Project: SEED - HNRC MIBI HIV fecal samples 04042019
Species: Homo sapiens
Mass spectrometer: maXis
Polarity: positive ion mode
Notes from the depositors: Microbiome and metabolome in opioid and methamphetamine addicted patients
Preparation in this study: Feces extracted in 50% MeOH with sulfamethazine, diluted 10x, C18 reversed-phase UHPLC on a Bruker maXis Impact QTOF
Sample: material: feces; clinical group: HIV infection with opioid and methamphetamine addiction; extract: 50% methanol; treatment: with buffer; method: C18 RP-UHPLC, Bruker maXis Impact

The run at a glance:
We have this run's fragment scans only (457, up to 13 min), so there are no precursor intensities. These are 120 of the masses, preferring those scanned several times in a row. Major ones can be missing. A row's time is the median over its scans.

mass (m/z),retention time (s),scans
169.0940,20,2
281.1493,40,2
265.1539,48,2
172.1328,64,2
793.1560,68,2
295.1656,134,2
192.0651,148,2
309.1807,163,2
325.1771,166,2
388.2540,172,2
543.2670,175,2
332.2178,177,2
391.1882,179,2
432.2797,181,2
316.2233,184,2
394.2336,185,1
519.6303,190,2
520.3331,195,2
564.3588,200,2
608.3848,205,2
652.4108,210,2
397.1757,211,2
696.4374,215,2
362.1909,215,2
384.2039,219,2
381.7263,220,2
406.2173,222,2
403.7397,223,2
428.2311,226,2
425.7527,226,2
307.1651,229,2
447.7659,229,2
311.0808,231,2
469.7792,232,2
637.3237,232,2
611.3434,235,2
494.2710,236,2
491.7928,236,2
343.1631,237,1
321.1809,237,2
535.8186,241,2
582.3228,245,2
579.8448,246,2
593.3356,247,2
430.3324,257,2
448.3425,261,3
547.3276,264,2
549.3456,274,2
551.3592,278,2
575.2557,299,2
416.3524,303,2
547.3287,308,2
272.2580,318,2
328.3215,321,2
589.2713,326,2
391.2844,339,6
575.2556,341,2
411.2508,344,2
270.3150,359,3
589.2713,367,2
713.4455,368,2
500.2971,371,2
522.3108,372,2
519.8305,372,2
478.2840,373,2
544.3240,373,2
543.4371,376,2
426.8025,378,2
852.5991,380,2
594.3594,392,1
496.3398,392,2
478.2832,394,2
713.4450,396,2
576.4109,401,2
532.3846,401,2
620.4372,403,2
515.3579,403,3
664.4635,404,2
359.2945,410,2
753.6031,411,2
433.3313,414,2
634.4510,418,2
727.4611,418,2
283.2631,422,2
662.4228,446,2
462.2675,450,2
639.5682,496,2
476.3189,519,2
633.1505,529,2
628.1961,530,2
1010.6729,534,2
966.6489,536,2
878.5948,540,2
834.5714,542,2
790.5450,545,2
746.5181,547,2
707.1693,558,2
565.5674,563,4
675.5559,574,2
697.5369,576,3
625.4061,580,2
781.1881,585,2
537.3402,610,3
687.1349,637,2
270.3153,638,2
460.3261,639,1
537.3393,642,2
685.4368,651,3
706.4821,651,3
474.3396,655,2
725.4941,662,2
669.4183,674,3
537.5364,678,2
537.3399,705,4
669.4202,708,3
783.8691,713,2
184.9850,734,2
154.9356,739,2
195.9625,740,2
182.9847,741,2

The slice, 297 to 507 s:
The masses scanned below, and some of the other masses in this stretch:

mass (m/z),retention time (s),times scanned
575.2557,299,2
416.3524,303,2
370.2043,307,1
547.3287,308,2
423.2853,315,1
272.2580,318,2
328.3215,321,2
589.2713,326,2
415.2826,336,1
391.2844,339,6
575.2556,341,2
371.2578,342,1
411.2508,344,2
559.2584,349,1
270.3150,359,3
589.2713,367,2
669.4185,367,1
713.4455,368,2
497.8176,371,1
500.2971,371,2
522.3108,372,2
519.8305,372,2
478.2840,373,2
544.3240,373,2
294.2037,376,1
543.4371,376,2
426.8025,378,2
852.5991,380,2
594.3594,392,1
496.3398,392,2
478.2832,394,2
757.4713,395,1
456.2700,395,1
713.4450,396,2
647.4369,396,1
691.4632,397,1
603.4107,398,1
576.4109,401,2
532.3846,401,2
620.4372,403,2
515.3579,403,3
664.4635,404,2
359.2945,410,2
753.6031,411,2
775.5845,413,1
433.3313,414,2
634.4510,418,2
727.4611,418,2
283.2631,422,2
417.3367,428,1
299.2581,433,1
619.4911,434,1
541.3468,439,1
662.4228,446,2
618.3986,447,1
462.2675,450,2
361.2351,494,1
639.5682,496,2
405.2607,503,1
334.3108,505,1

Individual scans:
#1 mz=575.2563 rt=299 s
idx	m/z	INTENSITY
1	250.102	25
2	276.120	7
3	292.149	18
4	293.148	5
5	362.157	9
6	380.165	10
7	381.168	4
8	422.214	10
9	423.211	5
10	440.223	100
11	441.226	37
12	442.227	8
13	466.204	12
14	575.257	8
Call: Formula C33H35FN2O6, ion [M+H]+. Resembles para-Hydroxyatorvastatin (c1ccc(-c2c(C(=O)Nc3ccc(O)cc3)c(C(C)C)n(CCC(O)CC(O)CC(=O)O)c2-c2ccc(F)cc2)cc1) but not peak for peak; possibly an isomer. The spectrum does not separate it from ortho-Hydroxyatorvastatin (CC(C)c1c(C(=O)Nc2ccccc2O)c(-c2ccccc2)c(-c2ccc(F)cc2)n1CCC(O)CC(O)CC(=O)O).
Annotated peaks:
575.257 C33H36FN2O6+ precursor
466.204 C30H27FN2O2+•
440.223 C26H31FNO4+ (loss of C7H5NO2)
422.214 C29H27FN2+•
292.149 C20H19FN+
250.102 C17H13FN+

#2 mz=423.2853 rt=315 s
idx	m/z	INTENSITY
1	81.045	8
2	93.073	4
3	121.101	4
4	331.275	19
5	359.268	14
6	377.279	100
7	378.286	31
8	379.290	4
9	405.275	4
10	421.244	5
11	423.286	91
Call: Ion C23H39N2O5+, likely [M+H]+ of C23H38N2O5; structure open. (p = 0.85).
Annotated peaks:
423.286 C23H39N2O5+ precursor
378.286 C22H38N2O3+•
377.279 C22H37N2O3+ (loss of CH2O2)
359.268 C22H35N2O2+ (loss of CH2O2 + H2O)
331.275 C21H35N2O+ (loss of C2H4O4)
81.045 C4H5N2+

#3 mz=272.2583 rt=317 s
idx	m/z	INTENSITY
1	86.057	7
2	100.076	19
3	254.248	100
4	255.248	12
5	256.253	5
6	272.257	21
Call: Ion C16H34NO2+, likely [M+H]+ of C16H33NO2; structure open. (p = 0.81).
Chance of each structure for C16H33NO2 [M+H]+:
CCCCCCCCCCCCN1CCOC(O)C1 (in silico) (0.11)
not listed (0.89)
Annotated peaks:
272.257 C16H34NO2+ precursor
254.248 C16H32NO+ (loss of H2O)
100.076 C5H10NO+ (loss of C11H24O)

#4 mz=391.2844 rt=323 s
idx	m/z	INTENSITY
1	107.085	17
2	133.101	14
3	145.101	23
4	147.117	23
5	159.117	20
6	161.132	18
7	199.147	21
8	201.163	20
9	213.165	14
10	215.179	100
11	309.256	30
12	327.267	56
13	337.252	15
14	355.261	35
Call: 12-Ketolithocholic acid, C24H38O4, [M+H]+, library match (level 2). SMILES CC(CCC(=O)O)C1CCC2C3CCC4CC(O)CCC4(C)C3CC(=O)C12C.
Annotated peaks:
355.261 C24H35O2+ (loss of 2 H2O)
337.252 C24H33O+ (loss of 3 H2O)
327.267 C23H35O+ (loss of CH2O2 + H2O)
309.256 C23H33+
215.179 C16H23+ (loss of C8H16O4)
201.163 C15H21+ (loss of C9H18O4)
199.147 C15H19+ (loss of C9H20O4)
161.132 C12H17+
159.117 C12H15+
147.117 C11H15+
145.101 C11H13+
133.101 C10H13+
107.085 C8H11+

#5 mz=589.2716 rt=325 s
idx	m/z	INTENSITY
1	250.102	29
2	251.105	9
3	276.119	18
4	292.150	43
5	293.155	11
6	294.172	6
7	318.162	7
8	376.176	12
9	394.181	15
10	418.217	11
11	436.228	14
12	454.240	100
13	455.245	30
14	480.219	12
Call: Ion C34H38FN2O6+, likely [M+H]+ of C34H37FN2O6; structure open. (p = 0.97). Class: Pyrroles.
Chance of each structure for C34H37FN2O6 [M+H]+:
COC(=O)CC(O)CC(O)CCn1c(-c2ccc(F)cc2)c(-c2ccccc2)c(C(=O)Nc2ccc(O)cc2)c1C(C)C (in silico) (0.06)
COC(=O)CC(O)CC(O)CCn1c(-c2ccc(F)cc2)c(-c2ccccc2)c(C(=O)Nc2ccccc2O)c1C(C)C (in silico) (0.06)
not listed (0.88)
Annotated peaks:
480.219 C28H31FNO5+ (loss of C6H7NO)
436.228 C27H31FNO3+ (loss of C7H7NO3)
394.181 C24H25FNO3+ (loss of C10H13NO3)
376.176 C23H24N2O3+•
292.150 C20H19FN+
276.119 C19H15FN+
250.102 C17H13FN+

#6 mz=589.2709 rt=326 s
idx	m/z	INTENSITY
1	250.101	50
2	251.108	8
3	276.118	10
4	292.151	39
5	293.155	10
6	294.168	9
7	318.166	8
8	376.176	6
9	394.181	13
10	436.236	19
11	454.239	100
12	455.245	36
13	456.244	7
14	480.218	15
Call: Ion C34H38FN2O6+, likely [M+H]+ of C34H37FN2O6; structure open. (p = 0.97). Class: Pyrroles.
Chance of each structure for C34H37FN2O6 [M+H]+:
COC(=O)CC(O)CC(O)CCn1c(-c2ccc(F)cc2)c(-c2ccccc2)c(C(=O)Nc2ccc(O)cc2)c1C(C)C (in silico) (0.06)
COC(=O)CC(O)CC(O)CCn1c(-c2ccc(F)cc2)c(-c2ccccc2)c(C(=O)Nc2ccccc2O)c1C(C)C (in silico) (0.06)
not listed (0.88)
Annotated peaks:
480.218 C28H31FNO5+ (loss of C6H7NO)
394.181 C24H25FNO3+ (loss of C10H13NO3)
376.176 C20H26NO6+
318.166 C22H21FN+
276.118 C19H15FN+
251.108 C14H16FO3+
250.101 C17H13FN+

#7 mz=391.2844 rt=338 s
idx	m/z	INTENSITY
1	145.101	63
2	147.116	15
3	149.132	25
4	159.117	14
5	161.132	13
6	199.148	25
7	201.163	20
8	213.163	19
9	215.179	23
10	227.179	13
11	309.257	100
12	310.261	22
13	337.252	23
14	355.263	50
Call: Level 2: 12-Ketolithocholic acid | C24H38O4 | [M+H]+ | CC(CCC(=O)O)C1CCC2C3CCC4CC(O)CCC4(C)C3CC(=O)C12C.
Annotated peaks:
355.263 C24H35O2+ (loss of 2 H2O)
337.252 C24H33O+ (loss of 3 H2O)
309.257 C23H33+
227.179 C17H23+ (loss of C7H16O4)
215.179 C16H23+ (loss of C8H16O4)
213.163 C16H21+ (loss of C8H18O4)
201.163 C15H21+ (loss of C9H18O4)
199.148 C15H19+ (loss of C9H20O4)
161.132 C12H17+
159.117 C12H15+
149.132 C11H17+
147.116 C11H15+
145.101 C11H13+

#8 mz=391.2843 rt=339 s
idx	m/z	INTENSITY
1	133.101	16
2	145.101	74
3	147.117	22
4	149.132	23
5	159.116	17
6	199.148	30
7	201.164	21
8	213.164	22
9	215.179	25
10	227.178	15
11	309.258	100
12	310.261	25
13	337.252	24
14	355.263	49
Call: [M+H]+, C24H38O4, C12CCC(C(C)CCC(=O)O)C1(C)C(=O)CC1C2CCC2CC(O)CCC21C, 12-Ketolithocholic acid [level 2].
Annotated peaks:
355.263 C24H35O2+ (loss of 2 H2O)
337.252 C24H33O+ (loss of 3 H2O)
309.258 C23H33+
227.178 C17H23+ (loss of C7H16O4)
215.179 C16H23+ (loss of C8H16O4)
213.164 C16H21+ (loss of C8H18O4)
201.164 C15H21+ (loss of C9H18O4)
199.148 C15H19+ (loss of C9H20O4)
159.116 C12H15+
149.132 C11H17+
147.117 C11H15+
145.101 C11H13+
133.101 C10H13+

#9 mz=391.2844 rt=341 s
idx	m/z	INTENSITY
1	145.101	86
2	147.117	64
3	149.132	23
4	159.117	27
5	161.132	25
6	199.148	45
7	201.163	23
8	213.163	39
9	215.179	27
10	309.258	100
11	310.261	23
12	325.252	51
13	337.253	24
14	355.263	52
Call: Tentative: 12-Ketolithocholic acid (C24H38O4, [M+H]+), CC(CCC(=O)O)C1CCC2C3CCC4CC(O)CCC4(C)C3CC(=O)C12C, or a close isomer.
Annotated peaks:
355.263 C24H35O2+ (loss of 2 H2O)
337.253 C24H33O+ (loss of 3 H2O)
309.258 C23H33+
215.179 C16H23+ (loss of C8H16O4)
213.163 C16H21+ (loss of C8H18O4)
201.163 C15H21+ (loss of C9H18O4)
199.148 C15H19+ (loss of C9H20O4)
161.132 C12H17+
159.117 C12H15+
149.132 C11H17+
147.117 C11H15+
145.101 C11H13+

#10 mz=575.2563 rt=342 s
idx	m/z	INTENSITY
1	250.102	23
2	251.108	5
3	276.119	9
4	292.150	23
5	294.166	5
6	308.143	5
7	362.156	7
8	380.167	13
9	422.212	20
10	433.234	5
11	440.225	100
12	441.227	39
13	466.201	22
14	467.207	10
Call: Tentative: para-Hydroxyatorvastatin (C33H35FN2O6, [M+H]+), CC(C)c1c(C(=O)Nc2ccc(O)cc2)c(-c2ccccc2)c(-c2ccc(F)cc2)n1CCC(O)CC(O)CC(=O)O, or a close isomer. Ambiguous: ortho-Hydroxyatorvastatin (CC(C)c1c(C(=O)Nc2ccccc2O)c(-c2ccccc2)c(-c2ccc(F)cc2)n1CCC(O)CC(O)CC(=O)O) fits too.
Annotated peaks:
292.150 C20H19FN+
276.119 C19H15FN+
250.102 C17H13FN+

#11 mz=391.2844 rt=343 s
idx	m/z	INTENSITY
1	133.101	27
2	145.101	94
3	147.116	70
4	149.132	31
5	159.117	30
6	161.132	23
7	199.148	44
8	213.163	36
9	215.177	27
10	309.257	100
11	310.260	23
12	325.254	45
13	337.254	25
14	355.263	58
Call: Level 3: C24H38O4 | [M+H]+ | 12-Ketolithocholic acid or isomer | C1CC2(C)C(CCC3C2CC(=O)C2(C)C(C(C)CCC(=O)O)CCC32)CC1O.
Annotated peaks:
355.263 C24H35O2+ (loss of 2 H2O)
309.257 C23H33+
213.163 C16H21+ (loss of C8H18O4)
199.148 C15H19+ (loss of C9H20O4)
161.132 C12H17+
159.117 C12H15+
149.132 C11H17+
147.116 C11H15+
145.101 C11H13+
133.101 C10H13+

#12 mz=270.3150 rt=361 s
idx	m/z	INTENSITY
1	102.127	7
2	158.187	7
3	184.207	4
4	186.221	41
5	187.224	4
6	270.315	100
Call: Composition C18H40N+; not identified further. (p = 1.00).
Annotated peaks:
270.315 C18H40N+ precursor
186.221 C12H28N+ (loss of C6H12)
102.127 C6H16N+ (loss of C12H24)

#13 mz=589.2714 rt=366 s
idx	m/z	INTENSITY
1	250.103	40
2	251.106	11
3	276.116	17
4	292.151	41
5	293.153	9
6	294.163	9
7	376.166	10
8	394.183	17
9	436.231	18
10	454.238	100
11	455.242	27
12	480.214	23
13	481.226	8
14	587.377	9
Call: Ion C34H38FN2O6+, likely [M+H]+ of C34H37FN2O6; structure open.

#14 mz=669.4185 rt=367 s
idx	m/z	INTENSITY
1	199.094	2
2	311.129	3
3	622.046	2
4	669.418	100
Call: Composition C34H62NaO11+; not identified further. Another ion of the same compound would help confirm this.

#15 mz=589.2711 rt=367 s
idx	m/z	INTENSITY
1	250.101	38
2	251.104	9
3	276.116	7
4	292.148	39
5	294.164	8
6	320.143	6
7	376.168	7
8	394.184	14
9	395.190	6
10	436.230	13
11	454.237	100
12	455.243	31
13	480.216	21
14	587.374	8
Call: Ion C34H38FN2O6+, likely [M+H]+ of C34H37FN2O6; structure open. (p = 0.97).
Chance of each structure for C34H37FN2O6 [M+H]+:
COC(=O)CC(O)CC(O)CCn1c(-c2ccc(F)cc2)c(-c2ccccc2)c(C(=O)Nc2ccc(O)cc2)c1C(C)C (in silico) (0.06)
COC(=O)CC(O)CC(O)CCn1c(-c2ccc(F)cc2)c(-c2ccccc2)c(C(=O)Nc2ccccc2O)c1C(C)C (in silico) (0.06)
not listed (0.88)
Annotated peaks:
436.230 C30H29FN2+•
394.184 C27H23FN2+•
376.168 C27H22NO+
294.164 C20H21FN+
292.148 C20H19FN+

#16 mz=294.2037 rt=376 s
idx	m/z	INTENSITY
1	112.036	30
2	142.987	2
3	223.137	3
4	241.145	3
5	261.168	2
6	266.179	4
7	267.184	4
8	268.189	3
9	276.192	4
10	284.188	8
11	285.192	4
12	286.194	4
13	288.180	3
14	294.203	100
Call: [M+Na]+ of C15H29NO3; probably N-Dodecanoyl-N-methylglycine, CCCCCCCCCCCC(=O)N(C)CC(=O)O or a near isomer. (p = 0.83).
Annotated peaks:
294.203 C15H29NNaO3+ precursor
276.192 C15H27NNaO2+ (loss of H2O)
112.036 C3H7NNaO2+ (loss of C12H22O)

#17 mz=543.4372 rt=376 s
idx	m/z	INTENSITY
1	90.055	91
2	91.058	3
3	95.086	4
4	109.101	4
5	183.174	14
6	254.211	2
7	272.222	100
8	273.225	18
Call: Appears at about the same time as scan 16, and together they fit one molecule, C15H29NO3, as [M+Na]+ there and [2M+H]+ here. So this ion is probably C30H59N2O6+.
Annotated peaks:
272.222 C15H30NO3+
183.174 C12H23O+
90.055 C3H8NO2+

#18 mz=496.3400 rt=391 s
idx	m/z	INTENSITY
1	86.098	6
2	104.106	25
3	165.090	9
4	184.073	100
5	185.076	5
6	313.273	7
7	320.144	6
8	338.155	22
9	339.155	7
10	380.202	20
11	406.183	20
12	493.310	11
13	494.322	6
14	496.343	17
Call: Fragments are those of a lysophosphatidylcholine. Mass fits LPC 16:0, C24H50NO7P, as [M+H]+.
Annotated peaks:
496.343 C24H51NO7P+ precursor
313.273 C19H37O3+ (loss of C5H14NO4P)
184.073 C5H15NO4P+
165.090 C10H13O2+
104.106 C5H14NO+

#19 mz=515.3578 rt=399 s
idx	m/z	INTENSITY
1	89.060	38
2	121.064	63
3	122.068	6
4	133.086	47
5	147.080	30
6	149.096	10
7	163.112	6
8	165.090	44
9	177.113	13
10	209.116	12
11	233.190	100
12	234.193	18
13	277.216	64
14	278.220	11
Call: Tentatively CC(C)(C)CC(C)(C)c1ccc(OCCOCCOCCOCCOCCOCCOCCO)cc1 (C28H50O8, [M+H]+). (p = 0.65). Class: Benzene and substituted derivatives.
Chance of each structure for C28H50O8 [M+H]+:
CC(C)(C)CC(C)(C)c1ccc(OCCOCCOCCOCCOCCOCCOCCO)cc1 (0.65)
CCCCCCCCc1ccc(OCCOCCOCCOCCOCCOCCOCCO)cc1 (0.03)
not listed (0.32)
Annotated peaks:
277.216 C18H29O2+
233.190 C16H25O+
209.116 C12H17O3+
165.090 C10H13O2+
163.112 C11H15O+
149.096 C10H13O+
147.080 C10H11O+
121.064 C8H9O+

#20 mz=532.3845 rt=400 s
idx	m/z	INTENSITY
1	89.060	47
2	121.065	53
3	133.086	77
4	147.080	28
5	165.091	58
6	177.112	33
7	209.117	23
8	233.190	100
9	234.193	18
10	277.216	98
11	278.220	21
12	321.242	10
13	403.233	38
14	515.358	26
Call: Comes out with scan 19, and together they fit one molecule, C28H50O8, as [M+H]+ there and [M+NH4]+ here. So this ion is probably C28H54NO8+.
Annotated peaks:
515.358 C28H51O8+ (loss of NH3)
403.233 C20H35O8+ (loss of C8H19N)
277.216 C18H29O2+
233.190 C16H25O+
209.117 C12H17O3+
165.091 C10H13O2+
147.080 C10H11O+
121.065 C8H9O+

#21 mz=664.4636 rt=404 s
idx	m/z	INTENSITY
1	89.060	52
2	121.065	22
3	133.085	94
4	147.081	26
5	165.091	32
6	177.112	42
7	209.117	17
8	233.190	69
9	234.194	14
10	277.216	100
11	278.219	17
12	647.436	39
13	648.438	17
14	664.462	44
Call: Ion C34H66NO11+, likely [M+NH4]+ of C34H62O11; structure open. (p = 0.94).
Chance of each structure for C34H62O11 [M+NH4]+:
Oxtoxynol-10, CC(C)(C)CC(C)(C)c1ccc(OCCOCCOCCOCCOCCOCCOCCOCCOCCOCCO)cc1 (0.47)
CCCCCCCCc1ccc(OCCOCCOCCOCCOCCOCCOCCOCCOCCOCCO)cc1 (0.09)
CCCCCC(C)(C)c1ccc(OCCOCCOCCOCCOCCOCCOCCOCCOCCOCCO)cc1 (0.03)
not listed (0.41)
Annotated peaks:
664.462 C34H66NO11+ precursor
647.436 C34H63O11+ (loss of NH3)
277.216 C18H29O2+
233.190 C16H25O+
209.117 C12H17O3+
177.112 C8H17O4+
165.091 C10H13O2+
147.081 C10H11O+
133.085 C6H13O3+
121.065 C8H9O+
89.060 C4H9O2+

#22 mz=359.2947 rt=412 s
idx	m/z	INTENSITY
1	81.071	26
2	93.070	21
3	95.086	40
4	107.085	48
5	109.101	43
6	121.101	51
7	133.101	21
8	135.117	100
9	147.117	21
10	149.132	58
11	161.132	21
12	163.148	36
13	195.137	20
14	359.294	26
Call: Composition C24H39O2+; not identified further. (p = 1.00). Class: Steroids and steroid derivatives.
Annotated peaks:
359.294 C24H39O2+ precursor
195.137 C12H19O2+ (loss of C12H20)
163.148 C12H19+ (loss of C12H20O2)
161.132 C12H17+ (loss of C12H22O2)
149.132 C11H17+
147.117 C11H15+
135.117 C10H15+
133.101 C10H13+
121.101 C9H13+
109.101 C8H13+
107.085 C8H11+
95.086 C7H11+
93.070 C7H9+

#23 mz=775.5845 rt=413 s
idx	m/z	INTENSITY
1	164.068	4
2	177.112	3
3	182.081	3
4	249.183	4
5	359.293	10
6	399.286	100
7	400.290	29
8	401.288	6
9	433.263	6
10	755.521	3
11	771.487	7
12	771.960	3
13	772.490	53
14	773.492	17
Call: Composition C48H80NaO6+; not identified further. (p = 1.00).
Annotated peaks:
399.286 C24H40NaO3+
359.293 C24H39O2+

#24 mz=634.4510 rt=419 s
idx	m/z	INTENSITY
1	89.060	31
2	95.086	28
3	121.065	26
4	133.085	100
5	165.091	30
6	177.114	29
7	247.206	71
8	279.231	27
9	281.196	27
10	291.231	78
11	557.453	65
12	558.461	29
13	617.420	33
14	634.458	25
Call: Composition C33H64NO10+; not identified further. (p = 1.00).
Annotated peaks:
634.458 C33H64NO10+ precursor
291.231 C19H31O2+
281.196 C13H29O6+
279.231 C18H31O2+
177.114 C11H15NO+•
165.091 C10H13O2+
133.085 C6H13O3+
121.065 C8H9O+
89.060 C4H9O2+

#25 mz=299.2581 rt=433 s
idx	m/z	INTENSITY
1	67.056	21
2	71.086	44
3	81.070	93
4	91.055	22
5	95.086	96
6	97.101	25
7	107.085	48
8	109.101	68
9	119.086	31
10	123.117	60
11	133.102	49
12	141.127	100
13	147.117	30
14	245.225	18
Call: Tentatively 10-Oxooctadecanoic acid, CCCCCCCCC(=O)CCCCCCCCC(=O)O (C18H34O3, [M+H]+). (p = 0.65).
Chance of each structure for C18H34O3 [M+H]+:
10-Oxooctadecanoic acid, CCCCCCCCC(=O)CCCCCCCCC(=O)O (0.65)
not listed (0.35)
Annotated peaks:
245.225 C18H29+ (loss of 3 H2O)
147.117 C11H15+
141.127 C9H17O+ (loss of C9H18O2)
123.117 C9H15+ (loss of C9H20O3)
109.101 C8H13+ (loss of C10H22O3)
107.085 C8H11+
97.101 C7H13+
95.086 C7H11+
91.055 C7H7+
81.070 C6H9+
71.086 C5H11+

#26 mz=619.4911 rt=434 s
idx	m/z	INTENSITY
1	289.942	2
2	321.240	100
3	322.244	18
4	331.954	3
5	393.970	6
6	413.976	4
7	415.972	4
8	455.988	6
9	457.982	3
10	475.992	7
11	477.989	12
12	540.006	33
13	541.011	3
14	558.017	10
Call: Appears at about the same time as scan 25, and the two masses fit one molecule, C18H34O3, as [M+H]+ there and [2M+Na]+ here. That would make the ion C36H68NaO6+.
Annotated peaks:
321.240 C18H34NaO3+

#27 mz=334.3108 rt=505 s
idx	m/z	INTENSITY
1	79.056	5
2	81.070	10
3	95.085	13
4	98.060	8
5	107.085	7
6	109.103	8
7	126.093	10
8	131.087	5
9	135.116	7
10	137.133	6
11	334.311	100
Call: Composition C22H40NO+; not identified further. (p = 0.96).
Annotated peaks:
334.311 C22H40NO+ precursor
137.133 C10H17+ (loss of C12H23NO)
135.116 C10H15+ (loss of C12H25NO)
107.085 C8H11+
98.060 C5H8NO+
95.085 C7H11+
81.070 C6H9+

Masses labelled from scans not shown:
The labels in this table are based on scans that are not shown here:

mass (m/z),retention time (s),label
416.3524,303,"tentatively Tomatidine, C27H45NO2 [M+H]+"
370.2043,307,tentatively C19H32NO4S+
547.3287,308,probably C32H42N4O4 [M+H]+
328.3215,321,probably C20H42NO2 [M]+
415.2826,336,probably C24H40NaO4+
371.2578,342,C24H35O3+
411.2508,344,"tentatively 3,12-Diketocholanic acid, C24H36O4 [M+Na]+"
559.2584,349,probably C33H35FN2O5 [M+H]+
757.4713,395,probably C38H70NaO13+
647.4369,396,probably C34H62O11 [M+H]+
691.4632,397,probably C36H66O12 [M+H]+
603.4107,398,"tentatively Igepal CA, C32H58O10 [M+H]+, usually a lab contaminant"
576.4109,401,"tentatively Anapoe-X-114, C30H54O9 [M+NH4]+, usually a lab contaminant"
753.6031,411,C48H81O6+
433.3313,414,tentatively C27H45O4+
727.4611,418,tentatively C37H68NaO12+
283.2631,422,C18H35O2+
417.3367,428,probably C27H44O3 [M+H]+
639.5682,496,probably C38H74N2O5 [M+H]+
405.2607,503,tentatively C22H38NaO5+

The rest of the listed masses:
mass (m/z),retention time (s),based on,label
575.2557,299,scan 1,"tentatively para-Hydroxyatorvastatin or an isomer, C33H35FN2O6 [M+H]+"
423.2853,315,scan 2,probably C23H38N2O5 [M+H]+
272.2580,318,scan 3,probably C16H33NO2 [M+H]+
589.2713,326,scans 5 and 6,probably C34H37FN2O6 [M+H]+
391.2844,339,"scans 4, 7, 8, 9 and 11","putatively 12-Ketolithocholic acid, C24H38O4 [M+H]+"
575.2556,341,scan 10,"tentatively para-Hydroxyatorvastatin or an isomer, C33H35FN2O6 [M+H]+"
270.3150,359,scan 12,C18H40N+
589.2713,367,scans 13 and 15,probably C34H37FN2O6 [M+H]+
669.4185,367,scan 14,probably C34H62NaO11+
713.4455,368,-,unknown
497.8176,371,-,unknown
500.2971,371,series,"likely a PEG-type polymer or detergent, one of a series with steps of C2H4O"
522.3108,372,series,"likely a PEG-type polymer or detergent, one of a series with steps of C2H4O"
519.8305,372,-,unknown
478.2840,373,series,"likely a PEG-type polymer or detergent, one of a series with steps of C2H4O"
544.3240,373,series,"likely a PEG-type polymer or detergent, one of a series with steps of C2H4O"
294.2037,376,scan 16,"likely N-Dodecanoyl-N-methylglycine or an isomer, C15H29NO3 [M+Na]+, usually a lab contaminant"
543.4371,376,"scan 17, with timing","probably [2M+H]+ of the molecule that gives 294.2037 (likely N-Dodecanoyl-N-methylglycine or an isomer), usually a lab contaminant"
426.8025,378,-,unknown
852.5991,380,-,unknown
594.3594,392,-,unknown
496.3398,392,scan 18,"LPC 16:0, C24H50NO7P [M+H]+"
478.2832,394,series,"likely a PEG-type polymer or detergent, one of a series with steps of C2H4O"
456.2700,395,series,"likely a PEG-type polymer or detergent, one of a series with steps of C2H4O"
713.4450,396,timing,probably [M+Na]+ of the molecule that gives 691.4632 (C36H66O12)
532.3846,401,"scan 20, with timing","probably [M+NH4]+ of the molecule that gives 515.3579 (C28H50O8), usually a lab contaminant"
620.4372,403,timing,"probably [M+NH4]+ of the molecule that gives 603.4107 (tentatively Igepal CA), usually a lab contaminant"
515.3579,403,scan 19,"tentatively CC(C)(C)CC(C)(C)c1ccc(OCCOCCOCCOCCOCCOCCOCCO)cc1, C28H50O8 [M+H]+, usually a lab contaminant"
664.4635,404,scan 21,"probably C34H62O11 [M+NH4]+, in a PEG-type series, so probably a contaminant"
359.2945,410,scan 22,C24H39O2+
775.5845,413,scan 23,C48H80NaO6+
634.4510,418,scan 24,C33H64NO10+
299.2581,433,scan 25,"tentatively 10-Oxooctadecanoic acid, C18H34O3 [M+H]+"
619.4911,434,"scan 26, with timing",probably [2M+Na]+ of the molecule that gives 299.2581 (tentatively 10-Oxooctadecanoic acid)
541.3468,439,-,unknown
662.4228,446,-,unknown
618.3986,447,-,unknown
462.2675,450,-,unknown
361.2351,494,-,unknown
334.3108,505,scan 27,C22H40NO+

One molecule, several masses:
- At 376 s, 2 masses probably come from one molecule, likely N-Dodecanoyl-N-methylglycine or an isomer (C15H29NO3), usually a lab contaminant: 294.2037 [M+Na]+ and 543.4371 [2M+H]+.
- At 397 s, 2 masses probably come from one molecule, C36H66O12: 691.4632 [M+H]+ and 713.4450 [M+Na]+.
- At 398 s, 2 masses probably come from one molecule, tentatively Igepal CA (C32H58O10), usually a lab contaminant: 603.4107 [M+H]+ and 620.4372 [M+NH4]+.
- At 403 s, 2 masses probably come from one molecule, tentatively CC(C)(C)CC(C)(C)c1ccc(OCCOCCOCCOCCOCCOCCOCCO)cc1 (C28H50O8), usually a lab contaminant: 515.3579 [M+H]+ and 532.3846 [M+NH4]+.
- At 433 s, 2 masses probably come from one molecule, tentatively 10-Oxooctadecanoic acid (C18H34O3): 299.2581 [M+H]+ and 619.4911 [2M+Na]+.